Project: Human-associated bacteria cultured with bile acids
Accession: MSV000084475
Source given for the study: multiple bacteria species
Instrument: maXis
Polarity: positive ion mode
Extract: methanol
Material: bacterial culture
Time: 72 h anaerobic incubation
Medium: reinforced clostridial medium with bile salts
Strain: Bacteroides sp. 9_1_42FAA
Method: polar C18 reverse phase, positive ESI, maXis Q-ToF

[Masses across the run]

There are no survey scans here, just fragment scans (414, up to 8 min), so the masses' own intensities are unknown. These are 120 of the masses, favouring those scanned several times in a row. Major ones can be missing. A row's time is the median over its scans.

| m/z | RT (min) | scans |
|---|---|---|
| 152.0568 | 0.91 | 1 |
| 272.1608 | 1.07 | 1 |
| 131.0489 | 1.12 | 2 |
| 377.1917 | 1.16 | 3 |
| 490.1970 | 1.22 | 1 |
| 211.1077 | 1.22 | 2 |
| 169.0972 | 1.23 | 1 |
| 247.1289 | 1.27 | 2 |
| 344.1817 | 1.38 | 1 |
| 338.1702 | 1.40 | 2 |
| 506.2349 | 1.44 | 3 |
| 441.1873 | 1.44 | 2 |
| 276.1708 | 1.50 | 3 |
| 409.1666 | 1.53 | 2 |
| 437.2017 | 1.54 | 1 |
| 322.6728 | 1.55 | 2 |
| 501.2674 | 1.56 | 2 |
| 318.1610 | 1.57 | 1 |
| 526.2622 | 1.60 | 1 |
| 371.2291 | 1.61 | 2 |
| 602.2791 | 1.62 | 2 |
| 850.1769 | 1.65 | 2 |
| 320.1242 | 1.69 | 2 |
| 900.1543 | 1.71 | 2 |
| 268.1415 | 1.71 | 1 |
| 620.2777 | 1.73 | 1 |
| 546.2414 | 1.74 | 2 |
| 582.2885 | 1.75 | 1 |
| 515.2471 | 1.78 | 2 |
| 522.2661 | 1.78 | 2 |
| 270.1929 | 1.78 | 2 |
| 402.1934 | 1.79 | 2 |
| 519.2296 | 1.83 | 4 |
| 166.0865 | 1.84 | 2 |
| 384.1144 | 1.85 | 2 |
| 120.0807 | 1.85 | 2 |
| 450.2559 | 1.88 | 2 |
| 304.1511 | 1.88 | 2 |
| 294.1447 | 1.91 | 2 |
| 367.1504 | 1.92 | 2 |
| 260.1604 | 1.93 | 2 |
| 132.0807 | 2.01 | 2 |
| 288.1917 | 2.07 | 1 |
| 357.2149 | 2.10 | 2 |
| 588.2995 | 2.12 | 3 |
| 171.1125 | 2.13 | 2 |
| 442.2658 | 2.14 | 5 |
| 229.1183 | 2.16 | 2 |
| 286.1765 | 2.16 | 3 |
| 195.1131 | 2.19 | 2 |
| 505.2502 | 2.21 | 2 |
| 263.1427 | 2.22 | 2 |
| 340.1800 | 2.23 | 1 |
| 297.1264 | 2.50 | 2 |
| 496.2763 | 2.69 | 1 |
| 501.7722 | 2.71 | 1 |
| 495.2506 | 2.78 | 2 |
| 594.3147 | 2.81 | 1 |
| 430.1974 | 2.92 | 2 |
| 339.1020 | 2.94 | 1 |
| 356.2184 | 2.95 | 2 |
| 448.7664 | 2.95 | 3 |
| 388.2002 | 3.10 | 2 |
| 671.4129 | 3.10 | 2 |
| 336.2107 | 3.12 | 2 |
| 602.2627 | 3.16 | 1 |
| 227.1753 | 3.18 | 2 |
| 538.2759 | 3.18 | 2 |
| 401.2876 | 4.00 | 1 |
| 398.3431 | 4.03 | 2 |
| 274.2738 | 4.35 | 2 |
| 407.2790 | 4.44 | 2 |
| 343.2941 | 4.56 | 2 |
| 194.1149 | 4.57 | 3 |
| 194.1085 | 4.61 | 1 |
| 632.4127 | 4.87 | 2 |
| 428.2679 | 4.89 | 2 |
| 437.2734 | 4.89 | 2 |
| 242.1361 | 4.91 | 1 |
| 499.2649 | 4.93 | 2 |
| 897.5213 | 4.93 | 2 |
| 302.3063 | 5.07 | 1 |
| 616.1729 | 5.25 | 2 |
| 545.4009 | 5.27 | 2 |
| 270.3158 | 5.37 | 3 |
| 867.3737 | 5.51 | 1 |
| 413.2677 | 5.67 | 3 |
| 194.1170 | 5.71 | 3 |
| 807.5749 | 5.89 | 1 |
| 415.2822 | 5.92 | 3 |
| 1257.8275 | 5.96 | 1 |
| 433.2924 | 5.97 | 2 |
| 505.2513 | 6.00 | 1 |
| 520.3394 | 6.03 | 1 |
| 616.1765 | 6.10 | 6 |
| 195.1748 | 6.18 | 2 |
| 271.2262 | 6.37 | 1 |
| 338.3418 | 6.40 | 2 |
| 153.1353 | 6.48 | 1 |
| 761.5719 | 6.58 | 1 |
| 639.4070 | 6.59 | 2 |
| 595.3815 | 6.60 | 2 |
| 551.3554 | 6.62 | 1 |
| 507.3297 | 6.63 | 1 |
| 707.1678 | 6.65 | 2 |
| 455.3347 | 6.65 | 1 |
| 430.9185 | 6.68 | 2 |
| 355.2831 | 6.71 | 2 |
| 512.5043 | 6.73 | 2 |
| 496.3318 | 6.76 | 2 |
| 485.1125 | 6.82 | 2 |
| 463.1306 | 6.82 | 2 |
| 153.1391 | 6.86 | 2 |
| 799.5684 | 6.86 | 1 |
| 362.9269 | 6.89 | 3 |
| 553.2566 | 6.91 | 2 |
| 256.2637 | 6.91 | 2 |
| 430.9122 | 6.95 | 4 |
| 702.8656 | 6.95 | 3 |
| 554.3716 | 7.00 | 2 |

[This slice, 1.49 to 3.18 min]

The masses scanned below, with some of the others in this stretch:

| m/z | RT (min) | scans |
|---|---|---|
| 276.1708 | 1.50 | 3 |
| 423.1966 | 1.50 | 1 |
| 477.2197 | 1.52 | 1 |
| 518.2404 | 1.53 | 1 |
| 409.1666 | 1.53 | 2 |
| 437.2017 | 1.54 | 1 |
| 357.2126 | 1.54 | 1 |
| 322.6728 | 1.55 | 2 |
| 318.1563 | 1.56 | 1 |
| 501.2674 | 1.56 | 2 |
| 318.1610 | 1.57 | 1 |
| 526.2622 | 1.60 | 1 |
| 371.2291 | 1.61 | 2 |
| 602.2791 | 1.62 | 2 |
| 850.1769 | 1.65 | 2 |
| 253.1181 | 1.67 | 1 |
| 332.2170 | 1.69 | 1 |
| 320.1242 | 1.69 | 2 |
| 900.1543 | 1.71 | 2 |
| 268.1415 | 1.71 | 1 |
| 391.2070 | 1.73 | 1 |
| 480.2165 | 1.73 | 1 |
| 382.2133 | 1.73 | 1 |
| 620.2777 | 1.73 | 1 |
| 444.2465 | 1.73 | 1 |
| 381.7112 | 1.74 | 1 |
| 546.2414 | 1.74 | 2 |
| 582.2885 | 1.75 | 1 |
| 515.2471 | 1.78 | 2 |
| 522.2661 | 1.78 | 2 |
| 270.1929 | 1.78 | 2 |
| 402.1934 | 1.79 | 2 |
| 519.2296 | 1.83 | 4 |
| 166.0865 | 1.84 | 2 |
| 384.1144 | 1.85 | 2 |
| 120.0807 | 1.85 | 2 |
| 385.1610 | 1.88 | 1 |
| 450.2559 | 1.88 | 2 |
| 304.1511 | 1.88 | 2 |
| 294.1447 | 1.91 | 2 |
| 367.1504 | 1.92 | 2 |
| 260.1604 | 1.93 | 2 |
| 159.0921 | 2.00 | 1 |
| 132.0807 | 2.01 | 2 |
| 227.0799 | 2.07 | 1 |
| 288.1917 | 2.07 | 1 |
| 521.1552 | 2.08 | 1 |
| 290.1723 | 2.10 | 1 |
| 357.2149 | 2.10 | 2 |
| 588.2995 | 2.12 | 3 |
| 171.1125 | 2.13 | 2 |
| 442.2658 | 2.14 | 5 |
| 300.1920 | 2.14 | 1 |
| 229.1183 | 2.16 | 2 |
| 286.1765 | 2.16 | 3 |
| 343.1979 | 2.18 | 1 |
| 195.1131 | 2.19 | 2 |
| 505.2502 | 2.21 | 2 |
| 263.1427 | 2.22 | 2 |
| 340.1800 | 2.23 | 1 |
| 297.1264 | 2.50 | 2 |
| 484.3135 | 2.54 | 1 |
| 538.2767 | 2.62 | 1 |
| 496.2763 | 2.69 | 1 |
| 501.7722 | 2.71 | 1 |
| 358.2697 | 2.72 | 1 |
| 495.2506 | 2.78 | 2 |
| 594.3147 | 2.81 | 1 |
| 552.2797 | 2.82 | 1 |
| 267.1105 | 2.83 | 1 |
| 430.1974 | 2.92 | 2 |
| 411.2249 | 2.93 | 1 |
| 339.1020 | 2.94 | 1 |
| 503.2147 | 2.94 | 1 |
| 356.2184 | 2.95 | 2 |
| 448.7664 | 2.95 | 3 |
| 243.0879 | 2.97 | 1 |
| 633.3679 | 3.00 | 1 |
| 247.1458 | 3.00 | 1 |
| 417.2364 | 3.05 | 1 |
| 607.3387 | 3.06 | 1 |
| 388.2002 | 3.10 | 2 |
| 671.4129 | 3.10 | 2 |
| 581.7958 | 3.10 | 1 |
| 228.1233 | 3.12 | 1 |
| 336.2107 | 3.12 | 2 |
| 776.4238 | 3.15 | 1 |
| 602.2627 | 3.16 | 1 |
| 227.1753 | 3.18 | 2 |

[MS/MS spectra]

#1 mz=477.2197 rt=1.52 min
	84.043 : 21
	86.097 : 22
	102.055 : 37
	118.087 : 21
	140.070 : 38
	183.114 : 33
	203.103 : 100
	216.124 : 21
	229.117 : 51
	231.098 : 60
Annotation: Probably not a sample metabolite as such: magnesium adduct ion, MgC15H39N3O10S+.

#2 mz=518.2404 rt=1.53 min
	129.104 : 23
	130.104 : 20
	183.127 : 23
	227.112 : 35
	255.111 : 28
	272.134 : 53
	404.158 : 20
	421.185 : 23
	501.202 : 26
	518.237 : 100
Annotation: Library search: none. No formula scored well.

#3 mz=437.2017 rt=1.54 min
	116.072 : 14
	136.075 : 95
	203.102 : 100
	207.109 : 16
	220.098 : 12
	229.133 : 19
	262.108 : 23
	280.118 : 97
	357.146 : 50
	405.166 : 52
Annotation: Ion C20H29N4O7+, likely [M+H]+ of C20H28N4O7; structure open.
Peak formulas, by exact mass: m/z 357.146 C19H21N2O5+; m/z 280.118 C14H18NO5+; m/z 262.108 C14H16NO4+; m/z 229.133 C14H17N2O+; m/z 220.098 C12H14NO3+; m/z 207.109 C6H15N4O4+; m/z 203.102 C8H15N2O4+; m/z 136.075 C8H10NO+

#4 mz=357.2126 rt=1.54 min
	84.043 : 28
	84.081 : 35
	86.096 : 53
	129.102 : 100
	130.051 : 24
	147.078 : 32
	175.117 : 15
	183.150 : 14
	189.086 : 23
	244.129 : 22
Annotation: Tentatively Ile-Pro-Gln, CCC(C)C(N)C(=O)N1CCCC1C(=O)NC(CCC(N)=O)C(=O)O or a related isomer (C16H28N4O5, [M+H]+). A better scan would help confirm this.
Peak formulas, by exact mass: m/z 244.129 C10H18N3O4+; m/z 189.086 C7H13N2O4+; m/z 183.150 C10H19N2O+; m/z 129.102 C6H13N2O+; m/z 86.096 C5H12N+; m/z 84.081 C5H10N+
Possible structures for C16H28N4O5 [M+H]+ (probability): Ile-Pro-Gln, CCC(C)C(N)C(=O)N1CCCC1C(=O)NC(CCC(N)=O)C(=O)O 31%; Leu-Pro-Gln, CC(C)CC(N)C(=O)N1CCCC1C(=O)NC(CCC(N)=O)C(=O)O 16%; none of these 53%

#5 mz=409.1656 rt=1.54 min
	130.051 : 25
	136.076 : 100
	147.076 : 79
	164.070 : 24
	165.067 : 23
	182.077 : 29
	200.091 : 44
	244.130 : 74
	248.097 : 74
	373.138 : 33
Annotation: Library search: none. No formula scored well. Small ions: 147.076 C5H11N2O3+.

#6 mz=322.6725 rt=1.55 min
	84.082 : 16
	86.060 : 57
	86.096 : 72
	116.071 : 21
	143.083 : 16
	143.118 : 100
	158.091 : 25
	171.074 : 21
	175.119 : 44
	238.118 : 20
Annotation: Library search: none. No formula scored well. Small ions: 116.071 C5H10NO2+, 86.096 C5H12N+, 86.060 C4H8NO+, 84.082 C5H10N+.

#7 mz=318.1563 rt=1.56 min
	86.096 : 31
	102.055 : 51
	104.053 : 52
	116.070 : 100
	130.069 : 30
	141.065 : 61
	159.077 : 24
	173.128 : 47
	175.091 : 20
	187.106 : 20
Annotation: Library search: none. No formula scored well. Small ions: 141.065 C6H9N2O2+, 116.070 C5H10NO2+, 102.055 C4H8NO2+, 86.096 C5H12N+.

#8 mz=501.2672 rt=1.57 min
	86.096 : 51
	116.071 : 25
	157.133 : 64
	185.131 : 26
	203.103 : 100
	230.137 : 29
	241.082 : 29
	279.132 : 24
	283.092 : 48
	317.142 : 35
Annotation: Ion C21H37N6O8+, likely [M+H]+ of C21H36N6O8; structure open.
Peak formulas, by exact mass: m/z 317.142 C7H21N6O8+; m/z 283.092 C12H15N2O6+; m/z 157.133 C8H17N2O+; m/z 116.071 C5H10NO2+; m/z 86.096 C5H12N+

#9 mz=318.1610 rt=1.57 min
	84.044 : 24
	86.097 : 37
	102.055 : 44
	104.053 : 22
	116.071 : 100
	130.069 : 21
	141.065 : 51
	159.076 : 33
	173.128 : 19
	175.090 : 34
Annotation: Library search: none. No formula scored well. Small ions: 159.076 C6H11N2O3+, 141.065 C6H9N2O2+, 116.071 C5H10NO2+, 102.055 C4H8NO2+, 86.097 C5H12N+, 84.044 C4H6NO+.

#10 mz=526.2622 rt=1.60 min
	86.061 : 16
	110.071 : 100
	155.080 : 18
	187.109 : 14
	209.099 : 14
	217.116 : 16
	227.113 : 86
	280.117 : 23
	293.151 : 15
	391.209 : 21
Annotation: Best ion formula, uncertain: C22H36N7O8+. A better scan would help confirm this.
Peak formulas, by exact mass: m/z 293.151 C15H21N2O4+; m/z 187.109 C8H15N2O3+; m/z 155.080 C5H9N5O+•; m/z 110.071 C5H8N3+

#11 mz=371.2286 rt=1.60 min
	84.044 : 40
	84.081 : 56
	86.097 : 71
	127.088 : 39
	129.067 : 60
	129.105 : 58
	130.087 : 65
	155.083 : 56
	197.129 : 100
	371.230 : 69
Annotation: Best ion formula, uncertain: C17H31N4O5+.
Peak formulas, by exact mass: m/z 371.230 precursor; m/z 197.129 C10H17N2O2+; m/z 130.087 C6H12NO2+; m/z 86.097 C5H12N+; m/z 84.081 C5H10N+; m/z 84.044 C4H6NO+

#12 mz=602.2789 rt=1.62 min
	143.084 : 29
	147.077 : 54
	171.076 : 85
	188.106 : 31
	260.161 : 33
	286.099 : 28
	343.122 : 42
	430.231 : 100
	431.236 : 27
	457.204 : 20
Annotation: Ion C24H40N7O11+, likely [M+H]+ of C24H39N7O11; structure open. A better scan would help confirm this.
Peak formulas, by exact mass: m/z 457.204 C18H29N6O8+; m/z 188.106 C12H14NO+; m/z 171.076 C7H11N2O3+; m/z 147.077 C5H11N2O3+

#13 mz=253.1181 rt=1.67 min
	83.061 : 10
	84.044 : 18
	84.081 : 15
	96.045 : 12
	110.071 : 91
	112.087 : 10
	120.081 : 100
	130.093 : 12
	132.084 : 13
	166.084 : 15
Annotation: Tentatively Ser-phe, NC(CO)C(=O)NC(Cc1ccccc1)C(=O)O or a related isomer (C12H16N2O4, [M+H]+). Likely class: Carboxylic acids and derivatives.
Peak formulas, by exact mass: m/z 120.081 C8H10N+; m/z 96.045 C5H6NO+; m/z 84.081 C5H10N+; m/z 84.044 C4H6NO+; m/z 83.061 C4H7N2+
Possible structures for C12H16N2O4 [M+H]+ (probability): Ser-phe, NC(CO)C(=O)NC(Cc1ccccc1)C(=O)O 27%; H-Phe-Ser-OH, NC(Cc1ccccc1)C(=O)NC(CO)C(=O)O 5%; none of these 68%

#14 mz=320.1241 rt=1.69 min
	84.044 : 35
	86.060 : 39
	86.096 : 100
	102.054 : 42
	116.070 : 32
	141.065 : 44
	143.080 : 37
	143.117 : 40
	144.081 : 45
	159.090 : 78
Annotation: Tentatively Tryptophyl-Aspartate, NC(Cc1c[nH]c2ccccc12)C(=O)NC(CC(=O)O)C(=O)O or a related isomer (C15H17N3O5, [M+H]+).

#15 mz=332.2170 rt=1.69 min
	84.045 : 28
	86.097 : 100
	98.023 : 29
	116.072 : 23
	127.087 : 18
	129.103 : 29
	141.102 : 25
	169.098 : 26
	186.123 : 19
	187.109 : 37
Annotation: Best ion formula, uncertain: C15H30N3O5+.
Peak formulas, by exact mass: m/z 186.123 C8H16N3O2+; m/z 169.098 C8H13N2O2+; m/z 141.102 C7H13N2O+; m/z 129.103 C6H13N2O+; m/z 127.087 C6H11N2O+; m/z 86.097 C5H12N+; m/z 84.045 C4H6NO+
Possible structures for C15H29N3O5 [M+H]+ (probability): Marimastat, CNC(=O)C(NC(=O)C(CC(C)C)C(O)C(=O)NO)C(C)(C)C 10%; Ile-Ser-Ile, CCC(C)C(N)C(=O)NC(CO)C(=O)NC(C(=O)O)C(C)CC 6%; Leu-Thr-Val, CC(C)CC(N)C(=O)NC(C(=O)NC(C(=O)O)C(C)C)C(C)O 5%; none of these 79%

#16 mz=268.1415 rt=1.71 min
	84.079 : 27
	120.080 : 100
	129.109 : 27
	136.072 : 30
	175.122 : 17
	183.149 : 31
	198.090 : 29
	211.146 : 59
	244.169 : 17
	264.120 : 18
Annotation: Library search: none. No formula scored well. Small ions: 120.080 C8H10N+.

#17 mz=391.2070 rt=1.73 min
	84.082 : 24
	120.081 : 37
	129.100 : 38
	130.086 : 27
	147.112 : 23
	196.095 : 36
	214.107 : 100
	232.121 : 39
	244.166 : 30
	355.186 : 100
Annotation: Ion C17H31N2O8+, likely [M+H]+ of C17H30N2O8; structure open. A better scan would help confirm this.
Peak formulas, by exact mass: m/z 355.186 C17H27N2O6+ (loss of 2 H2O); m/z 214.107 C10H16NO4+; m/z 147.112 C6H15N2O2+; m/z 130.086 C6H12NO2+; m/z 120.081 C8H10N+; m/z 84.082 C5H10N+

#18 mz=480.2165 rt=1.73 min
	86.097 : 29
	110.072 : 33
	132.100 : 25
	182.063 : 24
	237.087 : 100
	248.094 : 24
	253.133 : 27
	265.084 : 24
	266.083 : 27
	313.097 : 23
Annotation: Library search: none. No formula scored well. Small ions: 86.097 C5H12N+.

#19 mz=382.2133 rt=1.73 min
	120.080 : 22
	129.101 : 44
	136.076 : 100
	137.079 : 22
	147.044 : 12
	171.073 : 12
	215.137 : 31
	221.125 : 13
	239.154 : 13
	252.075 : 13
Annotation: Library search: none. No formula scored well. Small ions: 136.076 C8H10NO+, 120.080 C8H10N+.

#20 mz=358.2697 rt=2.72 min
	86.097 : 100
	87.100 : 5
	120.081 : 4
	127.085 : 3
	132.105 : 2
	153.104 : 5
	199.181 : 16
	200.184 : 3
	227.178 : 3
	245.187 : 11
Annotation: Ion C18H36N3O4+, likely [M+H]+ of C18H35N3O4; structure open.
Peak formulas, by exact mass: m/z 245.187 C12H25N2O3+; m/z 199.181 C11H23N2O+; m/z 120.081 C8H10N+; m/z 86.097 C5H12N+
Possible structures for C18H35N3O4 [M+H]+ (probability): Leu-leu-leu, CC(C)CC(N)C(=O)NC(CC(C)C)C(=O)NC(CC(C)C)C(=O)O 15%; Ile-Ile-Ile, CCC(C)C(N)C(=O)NC(C(=O)NC(C(=O)O)C(C)CC)C(C)CC 4%; none of these 81%

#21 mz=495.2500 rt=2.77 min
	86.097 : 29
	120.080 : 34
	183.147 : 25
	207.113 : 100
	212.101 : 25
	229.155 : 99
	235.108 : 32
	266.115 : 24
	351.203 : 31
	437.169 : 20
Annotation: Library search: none. No formula scored well. Small ions: 86.097 C5H12N+.

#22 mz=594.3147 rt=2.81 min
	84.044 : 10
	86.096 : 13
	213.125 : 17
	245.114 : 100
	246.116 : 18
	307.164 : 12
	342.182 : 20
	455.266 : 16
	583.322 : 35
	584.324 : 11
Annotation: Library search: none. No formula scored well. Small ions: 86.096 C5H12N+, 84.044 C4H6NO+.

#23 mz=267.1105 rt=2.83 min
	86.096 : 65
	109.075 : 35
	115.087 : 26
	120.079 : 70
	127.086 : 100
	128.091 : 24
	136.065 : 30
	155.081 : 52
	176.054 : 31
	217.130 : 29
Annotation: Best ion formula, uncertain: C11H15N4O4+. A better scan would help confirm this.

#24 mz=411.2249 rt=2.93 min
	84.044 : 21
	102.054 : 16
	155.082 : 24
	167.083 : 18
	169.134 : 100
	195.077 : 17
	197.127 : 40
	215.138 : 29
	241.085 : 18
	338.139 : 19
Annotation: Best ion formula, uncertain: C19H31N4O6+. A better scan would help confirm this.
Peak formulas, by exact mass: m/z 215.138 C10H19N2O3+; m/z 195.077 C9H11N2O3+; m/z 169.134 C9H17N2O+; m/z 155.082 C7H11N2O2+; m/z 84.044 C4H6NO+

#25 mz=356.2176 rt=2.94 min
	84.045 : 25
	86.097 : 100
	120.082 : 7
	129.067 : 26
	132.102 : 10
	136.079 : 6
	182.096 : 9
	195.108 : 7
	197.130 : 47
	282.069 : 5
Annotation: Best ion formula, uncertain: C17H30N3O5+.
Peak formulas, by exact mass: m/z 182.096 C13H12N+; m/z 132.102 C6H14NO2+; m/z 86.097 C5H12N+; m/z 84.045 C4H6NO+

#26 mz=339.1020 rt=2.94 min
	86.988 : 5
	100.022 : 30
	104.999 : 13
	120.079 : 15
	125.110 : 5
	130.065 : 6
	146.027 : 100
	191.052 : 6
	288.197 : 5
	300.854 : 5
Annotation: Ion C15H19N2O5S+, likely [M+H]+ of C15H18N2O5S; structure open.
Peak formulas, by exact mass: m/z 191.052 C11H11OS+; m/z 146.027 C5H8NO2S+; m/z 130.065 C9H8N+; m/z 100.022 C4H6NS+

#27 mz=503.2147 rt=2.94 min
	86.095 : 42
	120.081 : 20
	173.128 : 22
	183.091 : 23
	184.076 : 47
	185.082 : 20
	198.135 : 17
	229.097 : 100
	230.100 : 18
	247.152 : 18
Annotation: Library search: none. No formula scored well. Small ions: 120.081 C8H10N+.

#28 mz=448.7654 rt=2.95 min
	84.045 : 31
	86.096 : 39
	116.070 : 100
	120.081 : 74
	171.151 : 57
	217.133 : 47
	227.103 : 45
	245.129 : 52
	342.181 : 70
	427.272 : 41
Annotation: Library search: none. No formula scored well. Small ions: 120.081 C8H10N+, 116.070 C5H10NO2+, 86.096 C5H12N+, 84.045 C4H6NO+.

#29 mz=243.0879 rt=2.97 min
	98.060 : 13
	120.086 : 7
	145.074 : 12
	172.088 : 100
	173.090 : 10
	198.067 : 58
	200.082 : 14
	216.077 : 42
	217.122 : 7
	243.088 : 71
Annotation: [M+H]+ of C12H10N4O2, probably lumichrome, Cc1cc2nc3[nH]c(=O)[nH]c(=O)c3nc2cc1C. Likely class: Pteridines and derivatives.
Peak formulas, by exact mass: m/z 243.088 precursor; m/z 216.077 C11H10N3O2+ (loss of HCN); m/z 200.082 C11H10N3O+ (loss of HNCO); m/z 198.067 C11H8N3O+ (loss of CH3NO); m/z 172.088 C10H10N3+ (loss of C2HNO2)
Possible structures for C12H10N4O2 [M+H]+ (probability): lumichrome, Cc1cc2nc3[nH]c(=O)[nH]c(=O)c3nc2cc1C 88%; none of these 12%

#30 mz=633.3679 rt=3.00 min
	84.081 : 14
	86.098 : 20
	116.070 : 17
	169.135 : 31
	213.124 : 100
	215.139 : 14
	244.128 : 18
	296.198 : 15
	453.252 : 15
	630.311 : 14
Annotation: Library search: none. No formula scored well. Small ions: 116.070 C5H10NO2+, 84.081 C5H10N+.

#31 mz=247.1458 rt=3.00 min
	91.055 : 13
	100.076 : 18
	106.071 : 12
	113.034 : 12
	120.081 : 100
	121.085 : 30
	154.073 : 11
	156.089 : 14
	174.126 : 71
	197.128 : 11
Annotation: Best ion formula, uncertain: C14H19N2O2+. A better scan would help confirm this.
Peak formulas, by exact mass: m/z 197.128 C10H17N2O2+ (loss of C4H2); m/z 120.081 C8H10N+; m/z 113.034 C4H5N2O2+; m/z 100.076 C5H10NO+

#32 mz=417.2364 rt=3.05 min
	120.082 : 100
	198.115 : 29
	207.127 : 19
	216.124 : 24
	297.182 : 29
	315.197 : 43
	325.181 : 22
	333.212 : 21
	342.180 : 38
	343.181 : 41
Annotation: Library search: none. No formula scored well.

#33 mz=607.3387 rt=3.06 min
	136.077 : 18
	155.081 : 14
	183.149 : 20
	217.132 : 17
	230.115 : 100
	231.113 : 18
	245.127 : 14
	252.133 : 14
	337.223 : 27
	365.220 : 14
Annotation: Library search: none. No formula scored well.

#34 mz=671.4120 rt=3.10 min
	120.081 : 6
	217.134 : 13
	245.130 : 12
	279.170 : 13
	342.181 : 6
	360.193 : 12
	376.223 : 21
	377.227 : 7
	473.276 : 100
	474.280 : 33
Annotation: Tentatively CC(C)CC(NC(=O)C(Cc1ccccc1)NC(=O)C1CCCN1C(=O)C1CCCN1C(=O)C(NC(=O)C(N)C(C)C)C(C)C)C(=O)O or a related isomer (C35H54N6O7, [M+H]+). Likely class: Polypeptides.
Peak formulas, by exact mass: m/z 473.276 C25H37N4O5+; m/z 376.223 C20H30N3O4+; m/z 360.193 C19H26N3O4+; m/z 342.181 C19H24N3O3+; m/z 279.170 C15H23N2O3+; m/z 217.134 C13H17N2O+; m/z 120.081 C8H10N+

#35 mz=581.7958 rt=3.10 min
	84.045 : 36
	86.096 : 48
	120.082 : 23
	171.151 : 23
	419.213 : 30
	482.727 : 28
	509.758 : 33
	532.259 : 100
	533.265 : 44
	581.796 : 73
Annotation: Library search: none. No formula scored well. Small ions: 86.096 C5H12N+, 84.045 C4H6NO+.

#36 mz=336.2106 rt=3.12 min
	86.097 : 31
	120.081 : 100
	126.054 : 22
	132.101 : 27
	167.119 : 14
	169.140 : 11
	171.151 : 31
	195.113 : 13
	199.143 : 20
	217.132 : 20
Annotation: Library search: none. No formula scored well. Small ions: 120.081 C8H10N+, 86.097 C5H12N+.

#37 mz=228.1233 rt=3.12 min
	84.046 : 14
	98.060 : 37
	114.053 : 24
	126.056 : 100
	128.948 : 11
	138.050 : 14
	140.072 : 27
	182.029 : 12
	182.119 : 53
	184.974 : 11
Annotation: The ion is C11H18NO4+. A better scan would help confirm this.

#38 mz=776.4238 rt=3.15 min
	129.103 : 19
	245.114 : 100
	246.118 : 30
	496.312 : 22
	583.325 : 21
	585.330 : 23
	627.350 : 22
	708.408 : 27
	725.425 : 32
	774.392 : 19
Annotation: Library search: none. No formula scored well. Small ions: 129.103 C6H13N2O+.

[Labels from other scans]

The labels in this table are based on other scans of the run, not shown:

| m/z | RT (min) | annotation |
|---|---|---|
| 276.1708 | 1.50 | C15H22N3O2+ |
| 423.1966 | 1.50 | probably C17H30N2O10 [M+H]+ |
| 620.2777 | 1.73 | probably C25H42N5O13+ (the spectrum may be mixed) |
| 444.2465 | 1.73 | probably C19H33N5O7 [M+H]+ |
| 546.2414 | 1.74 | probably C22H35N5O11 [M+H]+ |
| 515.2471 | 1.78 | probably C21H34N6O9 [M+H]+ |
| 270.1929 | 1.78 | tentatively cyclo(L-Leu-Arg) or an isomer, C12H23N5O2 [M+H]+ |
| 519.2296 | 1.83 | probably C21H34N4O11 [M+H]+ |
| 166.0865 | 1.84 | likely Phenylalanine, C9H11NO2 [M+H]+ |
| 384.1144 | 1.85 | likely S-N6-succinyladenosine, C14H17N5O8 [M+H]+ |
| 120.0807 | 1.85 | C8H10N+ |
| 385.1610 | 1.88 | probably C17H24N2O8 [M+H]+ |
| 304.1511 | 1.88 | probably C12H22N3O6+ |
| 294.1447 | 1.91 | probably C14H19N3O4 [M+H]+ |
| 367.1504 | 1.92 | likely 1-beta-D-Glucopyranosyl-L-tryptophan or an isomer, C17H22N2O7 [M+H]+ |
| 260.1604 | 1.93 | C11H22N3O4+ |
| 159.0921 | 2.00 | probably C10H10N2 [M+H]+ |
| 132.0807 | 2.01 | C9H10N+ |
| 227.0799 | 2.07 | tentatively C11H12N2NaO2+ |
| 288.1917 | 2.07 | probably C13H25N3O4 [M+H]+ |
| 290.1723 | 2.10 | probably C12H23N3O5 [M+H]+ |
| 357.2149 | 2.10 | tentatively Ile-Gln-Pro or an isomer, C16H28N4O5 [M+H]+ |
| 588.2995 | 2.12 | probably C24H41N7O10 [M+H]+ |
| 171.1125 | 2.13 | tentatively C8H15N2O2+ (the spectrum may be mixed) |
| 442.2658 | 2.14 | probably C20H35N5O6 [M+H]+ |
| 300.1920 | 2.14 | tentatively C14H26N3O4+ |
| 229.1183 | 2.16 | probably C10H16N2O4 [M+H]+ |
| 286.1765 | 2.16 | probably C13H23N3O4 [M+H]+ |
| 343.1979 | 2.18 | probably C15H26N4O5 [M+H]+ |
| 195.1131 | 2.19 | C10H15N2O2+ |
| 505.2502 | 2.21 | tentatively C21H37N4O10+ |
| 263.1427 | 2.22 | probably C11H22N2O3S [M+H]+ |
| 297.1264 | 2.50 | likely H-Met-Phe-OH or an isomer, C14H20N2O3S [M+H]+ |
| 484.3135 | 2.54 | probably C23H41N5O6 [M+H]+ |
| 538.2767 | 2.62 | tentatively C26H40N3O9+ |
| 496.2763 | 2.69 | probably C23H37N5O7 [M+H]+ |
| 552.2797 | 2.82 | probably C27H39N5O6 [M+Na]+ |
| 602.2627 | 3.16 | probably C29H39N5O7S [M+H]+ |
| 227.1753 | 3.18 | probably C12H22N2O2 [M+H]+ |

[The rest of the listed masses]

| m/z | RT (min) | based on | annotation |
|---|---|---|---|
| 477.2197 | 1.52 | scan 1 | probably a magnesium adduct ion |
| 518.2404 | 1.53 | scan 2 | not assigned |
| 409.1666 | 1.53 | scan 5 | not assigned |
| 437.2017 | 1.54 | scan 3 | probably C20H28N4O7 [M+H]+ |
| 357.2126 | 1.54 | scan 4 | tentatively Ile-Pro-Gln or an isomer, C16H28N4O5 [M+H]+ |
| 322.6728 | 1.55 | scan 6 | not assigned |
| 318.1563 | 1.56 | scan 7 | not assigned |
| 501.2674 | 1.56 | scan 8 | probably C21H36N6O8 [M+H]+ |
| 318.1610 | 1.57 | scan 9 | not assigned |
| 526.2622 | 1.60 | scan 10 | tentatively C22H36N7O8+ |
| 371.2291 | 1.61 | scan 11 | tentatively C17H31N4O5+ |
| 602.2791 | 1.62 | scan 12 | probably C24H39N7O11 [M+H]+ |
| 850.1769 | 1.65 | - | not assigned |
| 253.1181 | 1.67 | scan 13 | tentatively Ser-phe or an isomer, C12H16N2O4 [M+H]+ |
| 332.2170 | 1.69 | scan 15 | tentatively C15H30N3O5+ |
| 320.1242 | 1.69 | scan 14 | tentatively Tryptophyl-Aspartate or an isomer, C15H17N3O5 [M+H]+ |
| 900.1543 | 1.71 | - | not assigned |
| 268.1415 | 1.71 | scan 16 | not assigned |
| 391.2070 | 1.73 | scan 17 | probably C17H30N2O8 [M+H]+ |
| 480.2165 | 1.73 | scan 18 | not assigned |
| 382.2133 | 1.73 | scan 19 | not assigned |
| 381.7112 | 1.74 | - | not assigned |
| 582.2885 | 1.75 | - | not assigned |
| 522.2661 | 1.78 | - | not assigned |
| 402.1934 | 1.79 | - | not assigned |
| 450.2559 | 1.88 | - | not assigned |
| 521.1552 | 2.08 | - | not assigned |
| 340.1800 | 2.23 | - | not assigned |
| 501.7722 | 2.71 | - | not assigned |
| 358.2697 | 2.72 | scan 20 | probably C18H35N3O4 [M+H]+ |
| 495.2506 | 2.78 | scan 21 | not assigned |
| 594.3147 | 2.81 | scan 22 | not assigned |
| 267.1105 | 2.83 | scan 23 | tentatively C11H15N4O4+ |
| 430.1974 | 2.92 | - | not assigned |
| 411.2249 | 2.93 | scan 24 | tentatively C19H31N4O6+ |
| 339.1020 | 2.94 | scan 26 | probably C15H18N2O5S [M+H]+ |
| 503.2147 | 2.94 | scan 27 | not assigned |
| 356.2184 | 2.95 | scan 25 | tentatively C17H30N3O5+ |
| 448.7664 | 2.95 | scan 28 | not assigned |
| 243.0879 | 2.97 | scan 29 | likely lumichrome, C12H10N4O2 [M+H]+ |
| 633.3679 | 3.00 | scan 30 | not assigned |
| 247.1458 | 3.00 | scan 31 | tentatively C14H19N2O2+ |
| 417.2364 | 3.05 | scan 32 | not assigned |
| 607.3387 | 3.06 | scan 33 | not assigned |
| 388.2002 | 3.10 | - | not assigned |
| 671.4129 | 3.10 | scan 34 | tentatively CC(C)CC(NC(=O)C(Cc1ccccc1)NC(=O)C1CCCN1C(=O)C1CCCN1C(=O)C(NC(=O)C(N)C(C)C)C(C)C)C(=O)O or an isomer, C35H54N6O7 [M+H]+ |
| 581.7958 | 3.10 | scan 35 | not assigned |
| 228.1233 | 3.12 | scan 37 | probably C11H18NO4+ |
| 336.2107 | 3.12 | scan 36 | not assigned |
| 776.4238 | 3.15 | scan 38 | not assigned |